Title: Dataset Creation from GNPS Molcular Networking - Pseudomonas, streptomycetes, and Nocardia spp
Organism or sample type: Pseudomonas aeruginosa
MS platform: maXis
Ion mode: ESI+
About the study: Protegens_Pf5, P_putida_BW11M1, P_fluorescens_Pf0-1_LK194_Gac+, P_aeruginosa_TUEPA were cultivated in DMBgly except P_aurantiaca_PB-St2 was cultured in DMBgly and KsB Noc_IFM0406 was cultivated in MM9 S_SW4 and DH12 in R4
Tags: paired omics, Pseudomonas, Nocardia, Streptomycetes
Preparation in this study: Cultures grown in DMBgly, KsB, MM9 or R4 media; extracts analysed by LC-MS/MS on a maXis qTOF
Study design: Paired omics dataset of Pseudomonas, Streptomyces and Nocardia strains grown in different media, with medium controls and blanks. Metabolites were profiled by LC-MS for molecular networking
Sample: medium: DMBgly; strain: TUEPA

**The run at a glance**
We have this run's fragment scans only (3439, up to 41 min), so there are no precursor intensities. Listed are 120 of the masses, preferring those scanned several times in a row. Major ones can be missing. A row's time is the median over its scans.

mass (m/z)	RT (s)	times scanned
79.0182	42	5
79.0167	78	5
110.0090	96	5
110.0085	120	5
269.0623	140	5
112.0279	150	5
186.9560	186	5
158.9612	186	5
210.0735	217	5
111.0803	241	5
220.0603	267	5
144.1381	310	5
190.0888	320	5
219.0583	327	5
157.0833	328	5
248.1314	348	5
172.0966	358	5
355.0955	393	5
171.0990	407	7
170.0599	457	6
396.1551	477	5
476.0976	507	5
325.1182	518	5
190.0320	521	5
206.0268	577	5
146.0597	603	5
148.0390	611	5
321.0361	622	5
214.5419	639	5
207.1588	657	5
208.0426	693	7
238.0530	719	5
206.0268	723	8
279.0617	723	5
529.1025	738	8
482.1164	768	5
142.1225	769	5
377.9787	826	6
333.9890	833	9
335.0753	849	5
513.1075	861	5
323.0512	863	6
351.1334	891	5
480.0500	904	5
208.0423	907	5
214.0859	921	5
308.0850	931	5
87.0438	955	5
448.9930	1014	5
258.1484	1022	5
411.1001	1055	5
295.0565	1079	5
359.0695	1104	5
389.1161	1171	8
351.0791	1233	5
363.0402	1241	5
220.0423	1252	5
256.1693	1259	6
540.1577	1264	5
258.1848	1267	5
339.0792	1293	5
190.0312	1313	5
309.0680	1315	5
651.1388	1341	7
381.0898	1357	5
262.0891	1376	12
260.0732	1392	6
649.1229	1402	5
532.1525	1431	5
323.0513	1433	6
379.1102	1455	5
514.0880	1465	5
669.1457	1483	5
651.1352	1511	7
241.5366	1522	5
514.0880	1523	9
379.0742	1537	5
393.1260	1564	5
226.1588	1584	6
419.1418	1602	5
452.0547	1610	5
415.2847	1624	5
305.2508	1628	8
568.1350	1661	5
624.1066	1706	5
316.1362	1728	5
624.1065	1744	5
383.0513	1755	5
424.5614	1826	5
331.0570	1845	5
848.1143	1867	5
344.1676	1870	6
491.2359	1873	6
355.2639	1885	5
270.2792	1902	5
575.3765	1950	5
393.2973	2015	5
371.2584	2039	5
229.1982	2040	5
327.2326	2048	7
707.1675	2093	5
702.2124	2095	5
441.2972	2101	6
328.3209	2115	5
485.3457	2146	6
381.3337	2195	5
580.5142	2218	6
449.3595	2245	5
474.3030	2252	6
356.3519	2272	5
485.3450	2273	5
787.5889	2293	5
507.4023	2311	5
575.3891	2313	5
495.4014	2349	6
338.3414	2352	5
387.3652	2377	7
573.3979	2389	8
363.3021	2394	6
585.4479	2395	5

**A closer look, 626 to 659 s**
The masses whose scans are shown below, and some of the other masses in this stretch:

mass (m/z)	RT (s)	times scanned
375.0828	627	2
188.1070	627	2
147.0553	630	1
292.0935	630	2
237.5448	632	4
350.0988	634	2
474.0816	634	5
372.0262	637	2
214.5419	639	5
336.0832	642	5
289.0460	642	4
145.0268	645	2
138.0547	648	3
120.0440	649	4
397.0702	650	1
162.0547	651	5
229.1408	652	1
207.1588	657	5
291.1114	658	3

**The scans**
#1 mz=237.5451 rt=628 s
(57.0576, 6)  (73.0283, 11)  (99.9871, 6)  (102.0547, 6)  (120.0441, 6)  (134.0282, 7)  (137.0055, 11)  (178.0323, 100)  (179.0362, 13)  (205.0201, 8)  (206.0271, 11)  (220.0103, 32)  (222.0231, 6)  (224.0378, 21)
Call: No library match. No formula scored well.

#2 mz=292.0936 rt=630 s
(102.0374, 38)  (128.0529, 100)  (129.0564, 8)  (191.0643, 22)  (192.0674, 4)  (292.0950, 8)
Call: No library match. Tentative formulas, best first: C14H18N3S2+, score 0.27.

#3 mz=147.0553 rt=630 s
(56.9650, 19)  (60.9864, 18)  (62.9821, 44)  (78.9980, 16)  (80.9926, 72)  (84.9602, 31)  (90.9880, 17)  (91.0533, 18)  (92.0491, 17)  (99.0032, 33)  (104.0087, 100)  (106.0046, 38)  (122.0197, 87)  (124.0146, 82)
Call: Likely formula C8H6N2O ([M+H]+, ion C8H7N2O+). Some main peaks are unassigned, so the spectrum may be mixed.

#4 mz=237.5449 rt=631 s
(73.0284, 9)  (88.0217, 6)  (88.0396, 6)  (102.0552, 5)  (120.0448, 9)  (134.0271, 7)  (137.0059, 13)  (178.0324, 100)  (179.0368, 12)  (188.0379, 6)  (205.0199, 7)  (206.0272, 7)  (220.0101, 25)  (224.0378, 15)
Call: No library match. No formula scored well.

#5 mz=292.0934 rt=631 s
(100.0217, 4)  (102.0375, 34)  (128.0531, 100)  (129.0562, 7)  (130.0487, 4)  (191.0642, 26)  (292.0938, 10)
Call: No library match. Tentative formulas, best first: C14H18N3S2+, score 0.51. If right, neutral C14H17N3S2, [M+H]+. Assuming C14H18N3S2+: assigned product ions: 191.0642 C10H11N2S+, 128.0531 C6H10NS+, 102.0375 C4H8NS+, 100.0217 C4H6NS+.

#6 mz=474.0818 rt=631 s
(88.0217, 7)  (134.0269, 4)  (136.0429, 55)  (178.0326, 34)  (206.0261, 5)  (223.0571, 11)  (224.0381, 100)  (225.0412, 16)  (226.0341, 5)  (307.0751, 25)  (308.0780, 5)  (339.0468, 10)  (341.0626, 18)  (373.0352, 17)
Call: Likely formula C18H23N3O6S3 ([M+H]+, ion C18H24N3O6S3+). Likely class: Carboxylic acids and derivatives.
Peak assignments:
- m/z 88.0217 C3H6NS+
- m/z 134.0269 C4H8NO2S+
- m/z 136.0429 C4H10NO2S+
- m/z 178.0326 C9H8NOS+
- m/z 224.0381 C10H10NO3S+
- m/z 226.0341 C9H8NO6+
- m/z 307.0751 C14H15N2O4S+ (loss of C4H9NO2S2)
- m/z 339.0468 C14H15N2O4S2+ (loss of C4H9NO2S)
- m/z 341.0626 C14H17N2O4S2+ (loss of C4H7NO2S)
- m/z 373.0352 C14H17N2O4S3+ (loss of C4H7NO2)

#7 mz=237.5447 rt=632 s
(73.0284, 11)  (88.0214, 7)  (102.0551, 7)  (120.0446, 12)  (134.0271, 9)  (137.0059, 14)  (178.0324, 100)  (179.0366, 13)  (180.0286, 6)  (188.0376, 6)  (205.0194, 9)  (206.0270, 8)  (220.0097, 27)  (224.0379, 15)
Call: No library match. No formula scored well.

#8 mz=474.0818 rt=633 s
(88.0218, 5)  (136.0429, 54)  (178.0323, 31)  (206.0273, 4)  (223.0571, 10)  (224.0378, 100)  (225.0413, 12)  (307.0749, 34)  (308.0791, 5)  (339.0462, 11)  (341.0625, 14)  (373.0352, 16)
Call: Likely formula C18H23N3O6S3 ([M+H]+, ion C18H24N3O6S3+). Likely class: Carboxylic acids and derivatives.
Peak assignments:
- m/z 88.0218 C3H6NS+
- m/z 136.0429 C4H10NO2S+
- m/z 178.0323 C9H8NOS+
- m/z 206.0273 C10H8NO2S+
- m/z 224.0378 C10H10NO3S+
- m/z 307.0749 C14H15N2O4S+ (loss of C4H9NO2S2)
- m/z 339.0462 C14H15N2O4S2+ (loss of C4H9NO2S)
- m/z 341.0625 C14H17N2O4S2+ (loss of C4H7NO2S)
- m/z 373.0352 C14H17N2O4S3+ (loss of C4H7NO2)

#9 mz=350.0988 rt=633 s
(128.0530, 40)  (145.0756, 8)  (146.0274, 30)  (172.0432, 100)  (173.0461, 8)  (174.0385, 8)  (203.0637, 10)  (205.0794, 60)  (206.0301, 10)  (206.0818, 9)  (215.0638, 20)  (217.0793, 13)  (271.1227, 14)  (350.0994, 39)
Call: Ion formula probably C16H20N3O2S2+.
Peak assignments:
- m/z 128.0530 C6H10NS+
- m/z 145.0756 C9H9N2+
- m/z 146.0274 C5H8NO2S+
- m/z 172.0432 C7H10NO2S+ (loss of C9H10N2S)
- m/z 203.0637 C11H11N2S+ (loss of C5H9NO2S)
- m/z 205.0794 C11H13N2S+ (loss of C5H7NO2S)
- m/z 206.0301 C7H12NO2S2+ (loss of C9H8N2)
- m/z 215.0638 C12H11N2S+ (loss of C4H9NO2S)
- m/z 217.0793 C12H13N2S+ (loss of C4H7NO2S)
- m/z 350.0994 precursor

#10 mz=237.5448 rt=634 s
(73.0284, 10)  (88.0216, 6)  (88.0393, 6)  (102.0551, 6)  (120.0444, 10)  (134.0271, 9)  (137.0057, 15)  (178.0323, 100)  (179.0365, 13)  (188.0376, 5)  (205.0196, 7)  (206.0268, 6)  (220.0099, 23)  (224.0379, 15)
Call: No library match. No formula scored well.

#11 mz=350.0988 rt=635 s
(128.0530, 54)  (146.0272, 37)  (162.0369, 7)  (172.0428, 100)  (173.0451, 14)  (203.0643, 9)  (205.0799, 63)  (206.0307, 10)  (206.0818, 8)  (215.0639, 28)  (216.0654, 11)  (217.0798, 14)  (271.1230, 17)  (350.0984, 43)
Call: Ion formula probably C16H20N3O2S2+.
Peak assignments:
- m/z 128.0530 C6H10NS+
- m/z 146.0272 C5H8NO2S+
- m/z 162.0369 C9H8NS+ (loss of C7H12N2O2S)
- m/z 172.0428 C7H10NO2S+ (loss of C9H10N2S)
- m/z 203.0643 C11H11N2S+ (loss of C5H9NO2S)
- m/z 205.0799 C11H13N2S+ (loss of C5H7NO2S)
- m/z 206.0307 C7H12NO2S2+ (loss of C9H8N2)
- m/z 215.0639 C12H11N2S+ (loss of C4H9NO2S)
- m/z 217.0798 C12H13N2S+ (loss of C4H7NO2S)
- m/z 350.0984 precursor

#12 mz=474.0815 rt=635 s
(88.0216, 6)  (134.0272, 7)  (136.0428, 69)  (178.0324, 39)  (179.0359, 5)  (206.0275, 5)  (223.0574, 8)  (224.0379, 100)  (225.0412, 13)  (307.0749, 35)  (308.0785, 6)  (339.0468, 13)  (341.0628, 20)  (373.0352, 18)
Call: Likely formula C18H23N3O6S3 ([M+H]+, ion C18H24N3O6S3+). Likely class: Carboxylic acids and derivatives.
Peak assignments:
- m/z 88.0216 C3H6NS+
- m/z 134.0272 C4H8NO2S+
- m/z 136.0428 C4H10NO2S+
- m/z 178.0324 C9H8NOS+
- m/z 206.0275 C10H8NO2S+
- m/z 224.0379 C10H10NO3S+
- m/z 307.0749 C14H15N2O4S+ (loss of C4H9NO2S2)
- m/z 339.0468 C14H15N2O4S2+ (loss of C4H9NO2S)
- m/z 341.0628 C14H17N2O4S2+ (loss of C4H7NO2S)
- m/z 373.0352 C14H17N2O4S3+ (loss of C4H7NO2)

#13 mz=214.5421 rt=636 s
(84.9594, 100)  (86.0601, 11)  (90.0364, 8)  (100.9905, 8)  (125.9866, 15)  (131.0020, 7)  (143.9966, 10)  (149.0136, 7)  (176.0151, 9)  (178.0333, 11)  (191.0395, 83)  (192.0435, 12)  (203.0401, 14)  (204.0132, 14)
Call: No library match. No formula scored well.

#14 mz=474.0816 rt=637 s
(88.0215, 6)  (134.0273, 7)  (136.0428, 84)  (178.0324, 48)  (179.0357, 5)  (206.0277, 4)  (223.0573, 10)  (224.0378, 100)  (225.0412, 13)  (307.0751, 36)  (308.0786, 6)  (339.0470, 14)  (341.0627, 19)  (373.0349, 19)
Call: Likely formula C18H23N3O6S3 ([M+H]+, ion C18H24N3O6S3+). Likely class: Carboxylic acids and derivatives.
Peak assignments:
- m/z 88.0215 C3H6NS+
- m/z 134.0273 C4H8NO2S+
- m/z 136.0428 C4H10NO2S+
- m/z 178.0324 C9H8NOS+
- m/z 206.0277 C10H8NO2S+
- m/z 224.0378 C10H10NO3S+
- m/z 307.0751 C14H15N2O4S+ (loss of C4H9NO2S2)
- m/z 339.0470 C14H15N2O4S2+ (loss of C4H9NO2S)
- m/z 341.0627 C14H17N2O4S2+ (loss of C4H7NO2S)
- m/z 373.0349 C14H17N2O4S3+ (loss of C4H7NO2)

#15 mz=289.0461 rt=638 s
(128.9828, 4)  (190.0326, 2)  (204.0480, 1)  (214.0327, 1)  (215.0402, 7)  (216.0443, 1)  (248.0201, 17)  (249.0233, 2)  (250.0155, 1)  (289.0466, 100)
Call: Composition C14H13N2OS2+; not identified further. Likely class: Azoles.
Peak assignments:
- m/z 128.9828 C5H5S2+ (loss of C9H8N2O)
- m/z 204.0480 C11H10NOS+ (loss of C3H3NS)
- m/z 214.0327 C12H8NOS+ (loss of C2H5NS)
- m/z 215.0402 C12H9NOS+•
- m/z 248.0201 C12H10NOS2+ (loss of C2H3N)
- m/z 289.0466 precursor

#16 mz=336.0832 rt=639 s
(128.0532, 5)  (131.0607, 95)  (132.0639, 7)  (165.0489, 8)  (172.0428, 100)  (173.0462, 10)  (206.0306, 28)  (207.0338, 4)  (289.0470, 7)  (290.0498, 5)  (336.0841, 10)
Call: Ion formula probably C15H18N3O2S2+.
Peak assignments:
- m/z 128.0532 C6H10NS+
- m/z 131.0607 C8H7N2+
- m/z 165.0489 C8H9N2S+ (loss of C7H9NO2S)
- m/z 172.0428 C7H10NO2S+ (loss of C8H8N2S)
- m/z 206.0306 C7H12NO2S2+ (loss of C8H6N2)
- m/z 289.0470 C14H13N2OS2+ (loss of CH5NO)
- m/z 336.0841 precursor

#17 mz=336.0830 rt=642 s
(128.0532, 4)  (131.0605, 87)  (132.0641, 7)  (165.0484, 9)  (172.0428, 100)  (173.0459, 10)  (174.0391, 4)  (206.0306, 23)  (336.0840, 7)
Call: Ion formula probably C15H18N3O2S2+.
Peak assignments:
- m/z 128.0532 C6H10NS+
- m/z 131.0605 C8H7N2+
- m/z 165.0484 C8H9N2S+ (loss of C7H9NO2S)
- m/z 172.0428 C7H10NO2S+ (loss of C8H8N2S)
- m/z 206.0306 C7H12NO2S2+ (loss of C8H6N2)
- m/z 336.0840 precursor

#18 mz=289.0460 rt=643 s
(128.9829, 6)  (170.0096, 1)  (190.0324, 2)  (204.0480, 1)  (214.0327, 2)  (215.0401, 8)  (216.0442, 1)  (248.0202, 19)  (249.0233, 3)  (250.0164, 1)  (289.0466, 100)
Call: Composition C14H13N2OS2+; not identified further. Likely class: Azoles.
Peak assignments:
- m/z 128.9829 C5H5S2+ (loss of C9H8N2O)
- m/z 170.0096 C7H8NS2+ (loss of C7H5NO)
- m/z 204.0480 C11H10NOS+ (loss of C3H3NS)
- m/z 214.0327 C12H8NOS+ (loss of C2H5NS)
- m/z 215.0401 C12H9NOS+•
- m/z 248.0202 C12H10NOS2+ (loss of C2H3N)
- m/z 289.0466 precursor

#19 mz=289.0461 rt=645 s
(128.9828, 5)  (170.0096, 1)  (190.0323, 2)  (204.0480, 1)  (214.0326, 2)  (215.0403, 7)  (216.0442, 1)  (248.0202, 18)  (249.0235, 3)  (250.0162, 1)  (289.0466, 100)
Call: Composition C14H13N2OS2+; not identified further. Likely class: Azoles.
Peak assignments:
- m/z 128.9828 C5H5S2+ (loss of C9H8N2O)
- m/z 170.0096 C7H8NS2+ (loss of C7H5NO)
- m/z 204.0480 C11H10NOS+ (loss of C3H3NS)
- m/z 214.0326 C12H8NOS+ (loss of C2H5NS)
- m/z 215.0403 C12H9NOS+•
- m/z 248.0202 C12H10NOS2+ (loss of C2H3N)
- m/z 289.0466 precursor

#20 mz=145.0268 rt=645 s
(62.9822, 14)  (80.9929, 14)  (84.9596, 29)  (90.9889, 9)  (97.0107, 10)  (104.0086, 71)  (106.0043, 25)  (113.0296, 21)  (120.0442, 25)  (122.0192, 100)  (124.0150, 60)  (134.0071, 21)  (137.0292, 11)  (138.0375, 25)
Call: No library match. No formula scored well.

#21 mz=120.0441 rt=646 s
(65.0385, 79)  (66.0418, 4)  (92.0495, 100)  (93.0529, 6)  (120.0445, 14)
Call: Composition C7H6NO+; not identified further.
Peak assignments:
- m/z 65.0385 C5H5+ (loss of C2HNO)
- m/z 92.0495 C6H6N+ (loss of CO)
- m/z 120.0445 precursor

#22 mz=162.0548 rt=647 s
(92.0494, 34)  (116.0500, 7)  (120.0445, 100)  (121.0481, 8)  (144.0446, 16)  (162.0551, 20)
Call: Composition C9H8NO2+; not identified further.
Peak assignments:
- m/z 92.0494 C6H6N+ (loss of C3H2O2)
- m/z 116.0500 C8H6N+ (loss of CH2O2)
- m/z 120.0445 C7H6NO+ (loss of C2H2O)
- m/z 144.0446 C9H6NO+ (loss of H2O)
- m/z 162.0551 precursor

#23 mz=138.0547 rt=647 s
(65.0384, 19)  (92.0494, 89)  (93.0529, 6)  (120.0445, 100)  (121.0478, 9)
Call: Composition C7H8NO2+; not identified further. Likely class: Benzene and substituted derivatives.
Peak assignments:
- m/z 65.0384 C5H5+ (loss of C2H3NO2)
- m/z 92.0494 C6H6N+ (loss of CH2O2)
- m/z 120.0445 C7H6NO+ (loss of H2O)

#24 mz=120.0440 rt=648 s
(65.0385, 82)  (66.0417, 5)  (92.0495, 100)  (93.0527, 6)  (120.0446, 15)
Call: [M+H-H2O]+ of C7H7NO2; probably 2-Aminobenzoic acid, Nc1ccccc1C(=O)O or a near isomer.
Chance of each structure for C7H7NO2 [M+H-H2O]+:
- 2-Aminobenzoic acid, Nc1ccccc1C(=O)O, p=24%
- not listed, p=76%
Peak assignments:
- m/z 65.0385 C5H5+ (loss of C2HNO)
- m/z 92.0495 C6H6N+ (loss of CO)
- m/z 120.0446 precursor

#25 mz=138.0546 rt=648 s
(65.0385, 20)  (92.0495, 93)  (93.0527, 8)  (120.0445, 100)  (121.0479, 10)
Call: Composition C7H8NO2+; not identified further. Likely class: Benzene and substituted derivatives.
Peak assignments:
- m/z 65.0385 C5H5+ (loss of C2H3NO2)
- m/z 92.0495 C6H6N+ (loss of CH2O2)
- m/z 120.0445 C7H6NO+ (loss of H2O)

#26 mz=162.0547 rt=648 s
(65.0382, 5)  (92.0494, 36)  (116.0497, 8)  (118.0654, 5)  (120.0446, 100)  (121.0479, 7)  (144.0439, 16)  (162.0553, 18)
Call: Composition C9H8NO2+; not identified further.
Peak assignments:
- m/z 65.0382 C5H5+ (loss of C4H3NO2)
- m/z 92.0494 C6H6N+ (loss of C3H2O2)
- m/z 116.0497 C8H6N+ (loss of CH2O2)
- m/z 118.0654 C8H8N+ (loss of CO2)
- m/z 120.0446 C7H6NO+ (loss of C2H2O)
- m/z 144.0439 C9H6NO+ (loss of H2O)
- m/z 162.0553 precursor

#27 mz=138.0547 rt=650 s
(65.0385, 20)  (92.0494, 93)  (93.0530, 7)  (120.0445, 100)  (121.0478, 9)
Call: Composition C7H8NO2+; not identified further. Likely class: Benzene and substituted derivatives.
Peak assignments:
- m/z 65.0385 C5H5+ (loss of C2H3NO2)
- m/z 92.0494 C6H6N+ (loss of CH2O2)
- m/z 120.0445 C7H6NO+ (loss of H2O)

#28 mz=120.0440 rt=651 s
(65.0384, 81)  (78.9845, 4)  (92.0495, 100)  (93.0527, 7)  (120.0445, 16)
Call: Composition C7H6NO+; not identified further.
Peak assignments:
- m/z 65.0384 C5H5+ (loss of C2HNO)
- m/z 92.0495 C6H6N+ (loss of CO)
- m/z 120.0445 precursor

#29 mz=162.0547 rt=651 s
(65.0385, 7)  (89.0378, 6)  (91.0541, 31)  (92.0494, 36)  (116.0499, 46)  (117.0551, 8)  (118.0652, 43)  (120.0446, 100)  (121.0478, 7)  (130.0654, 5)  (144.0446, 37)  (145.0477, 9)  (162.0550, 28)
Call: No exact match. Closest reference: Indolelactic acid, O=C(O)C(O)Cc1c[nH]c2ccccc12 ([M+H-H2O]+ 188.0706), shifted by -26.0157 (-C2H2). That gives C9H8NO2+. The scaffold is a hypothesis.
Peak assignments:
- m/z 65.0385 C5H5+ (loss of C4H3NO2)
- m/z 89.0378 C7H5+ (loss of C2H3NO2)
- m/z 91.0541 C7H7+ (loss of C2HNO2)
- m/z 92.0494 C6H6N+ (loss of C3H2O2)
- m/z 116.0499 C8H6N+ (loss of CH2O2)
- m/z 118.0652 C8H8N+ (loss of CO2)
- m/z 120.0446 C7H6NO+ (loss of C2H2O)
- m/z 144.0446 C9H6NO+ (loss of H2O)
- m/z 162.0550 precursor

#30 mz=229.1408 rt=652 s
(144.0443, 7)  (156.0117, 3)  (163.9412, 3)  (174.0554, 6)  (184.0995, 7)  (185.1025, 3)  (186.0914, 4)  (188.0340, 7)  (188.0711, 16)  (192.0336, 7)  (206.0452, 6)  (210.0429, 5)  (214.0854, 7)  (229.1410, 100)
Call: Composition C10H22NaO4+; not identified further. This ion alone may not settle the call.

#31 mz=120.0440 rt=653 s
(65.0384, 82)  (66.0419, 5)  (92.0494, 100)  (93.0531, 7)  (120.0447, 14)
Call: Composition C7H6NO+; not identified further.
Peak assignments:
- m/z 65.0384 C5H5+ (loss of C2HNO)
- m/z 92.0494 C6H6N+ (loss of CO)
- m/z 120.0447 precursor

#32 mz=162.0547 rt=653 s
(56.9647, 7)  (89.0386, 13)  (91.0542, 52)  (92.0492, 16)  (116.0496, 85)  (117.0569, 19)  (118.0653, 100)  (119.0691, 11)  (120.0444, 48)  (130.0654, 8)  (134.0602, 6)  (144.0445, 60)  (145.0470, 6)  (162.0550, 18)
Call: C9H7NO2, [M+H]+: Indole-3-carboxylic acid or an isomer (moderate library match). O=C(O)c1c[nH]c2ccccc12. Compound class: Indoles and derivatives.
Peak assignments:
- m/z 89.0386 C7H5+ (loss of C2H3NO2)
- m/z 91.0542 C7H7+ (loss of C2HNO2)
- m/z 116.0496 C8H6N+ (loss of CH2O2)
- m/z 117.0569 C8H7N+•
- m/z 118.0653 C8H8N+ (loss of CO2)
- m/z 144.0445 C9H6NO+ (loss of H2O)
- m/z 162.0550 precursor

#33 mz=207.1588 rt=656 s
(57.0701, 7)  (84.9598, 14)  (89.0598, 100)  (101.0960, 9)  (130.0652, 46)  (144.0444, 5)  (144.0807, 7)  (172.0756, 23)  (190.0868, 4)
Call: Likely Triethylene glycol monobutyl ether, CCCCOCCOCCOCCO (C10H22O4, [M+H]+). Likely class: Organooxygen compounds.
Chance of each structure for C10H22O4 [M+H]+:
- Triethylene glycol monobutyl ether, CCCCOCCOCCOCCO, p=73%
- not listed, p=27%
Peak assignments:
- m/z 57.0701 C4H9+ (loss of C6H14O4)
- m/z 89.0598 C4H9O2+ (loss of C6H14O2)
- m/z 101.0960 C6H13O+ (loss of C4H10O3)

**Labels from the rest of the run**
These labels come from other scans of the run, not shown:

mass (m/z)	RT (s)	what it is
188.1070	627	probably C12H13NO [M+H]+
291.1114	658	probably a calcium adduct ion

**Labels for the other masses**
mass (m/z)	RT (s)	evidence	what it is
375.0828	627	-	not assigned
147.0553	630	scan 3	probably C8H6N2O [M+H]+ (the spectrum may be mixed)
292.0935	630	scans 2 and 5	not assigned
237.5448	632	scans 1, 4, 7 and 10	not assigned
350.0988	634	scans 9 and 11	tentatively C16H20N3O2S2+
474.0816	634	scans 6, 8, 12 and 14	probably C18H23N3O6S3 [M+H]+
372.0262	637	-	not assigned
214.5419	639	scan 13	not assigned
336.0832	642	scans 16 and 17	tentatively C15H18N3O2S2+
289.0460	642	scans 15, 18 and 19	C14H13N2OS2+
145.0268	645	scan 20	not assigned
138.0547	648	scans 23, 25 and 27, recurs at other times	C7H8NO2+ (perhaps background, or a peak's tail)
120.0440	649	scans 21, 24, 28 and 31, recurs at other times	likely 2-Aminobenzoic acid or an isomer, C7H7NO2 [M+H-H2O]+ (perhaps background, or a peak's tail)
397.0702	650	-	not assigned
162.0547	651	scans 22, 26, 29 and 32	tentatively Indole-3-carboxylic acid or an isomer, C9H7NO2 [M+H]+
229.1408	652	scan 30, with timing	probably [M+Na]+ of the molecule that gives 207.1588 (likely Triethylene glycol monobutyl ether), usually a lab contaminant
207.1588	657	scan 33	likely Triethylene glycol monobutyl ether, C10H22O4 [M+H]+, usually a lab contaminant

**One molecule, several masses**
- At 657 s, 2 masses probably come from one molecule, likely Triethylene glycol monobutyl ether (C10H22O4), usually a lab contaminant: 207.1588 [M+H]+ and 229.1408 [M+Na]+.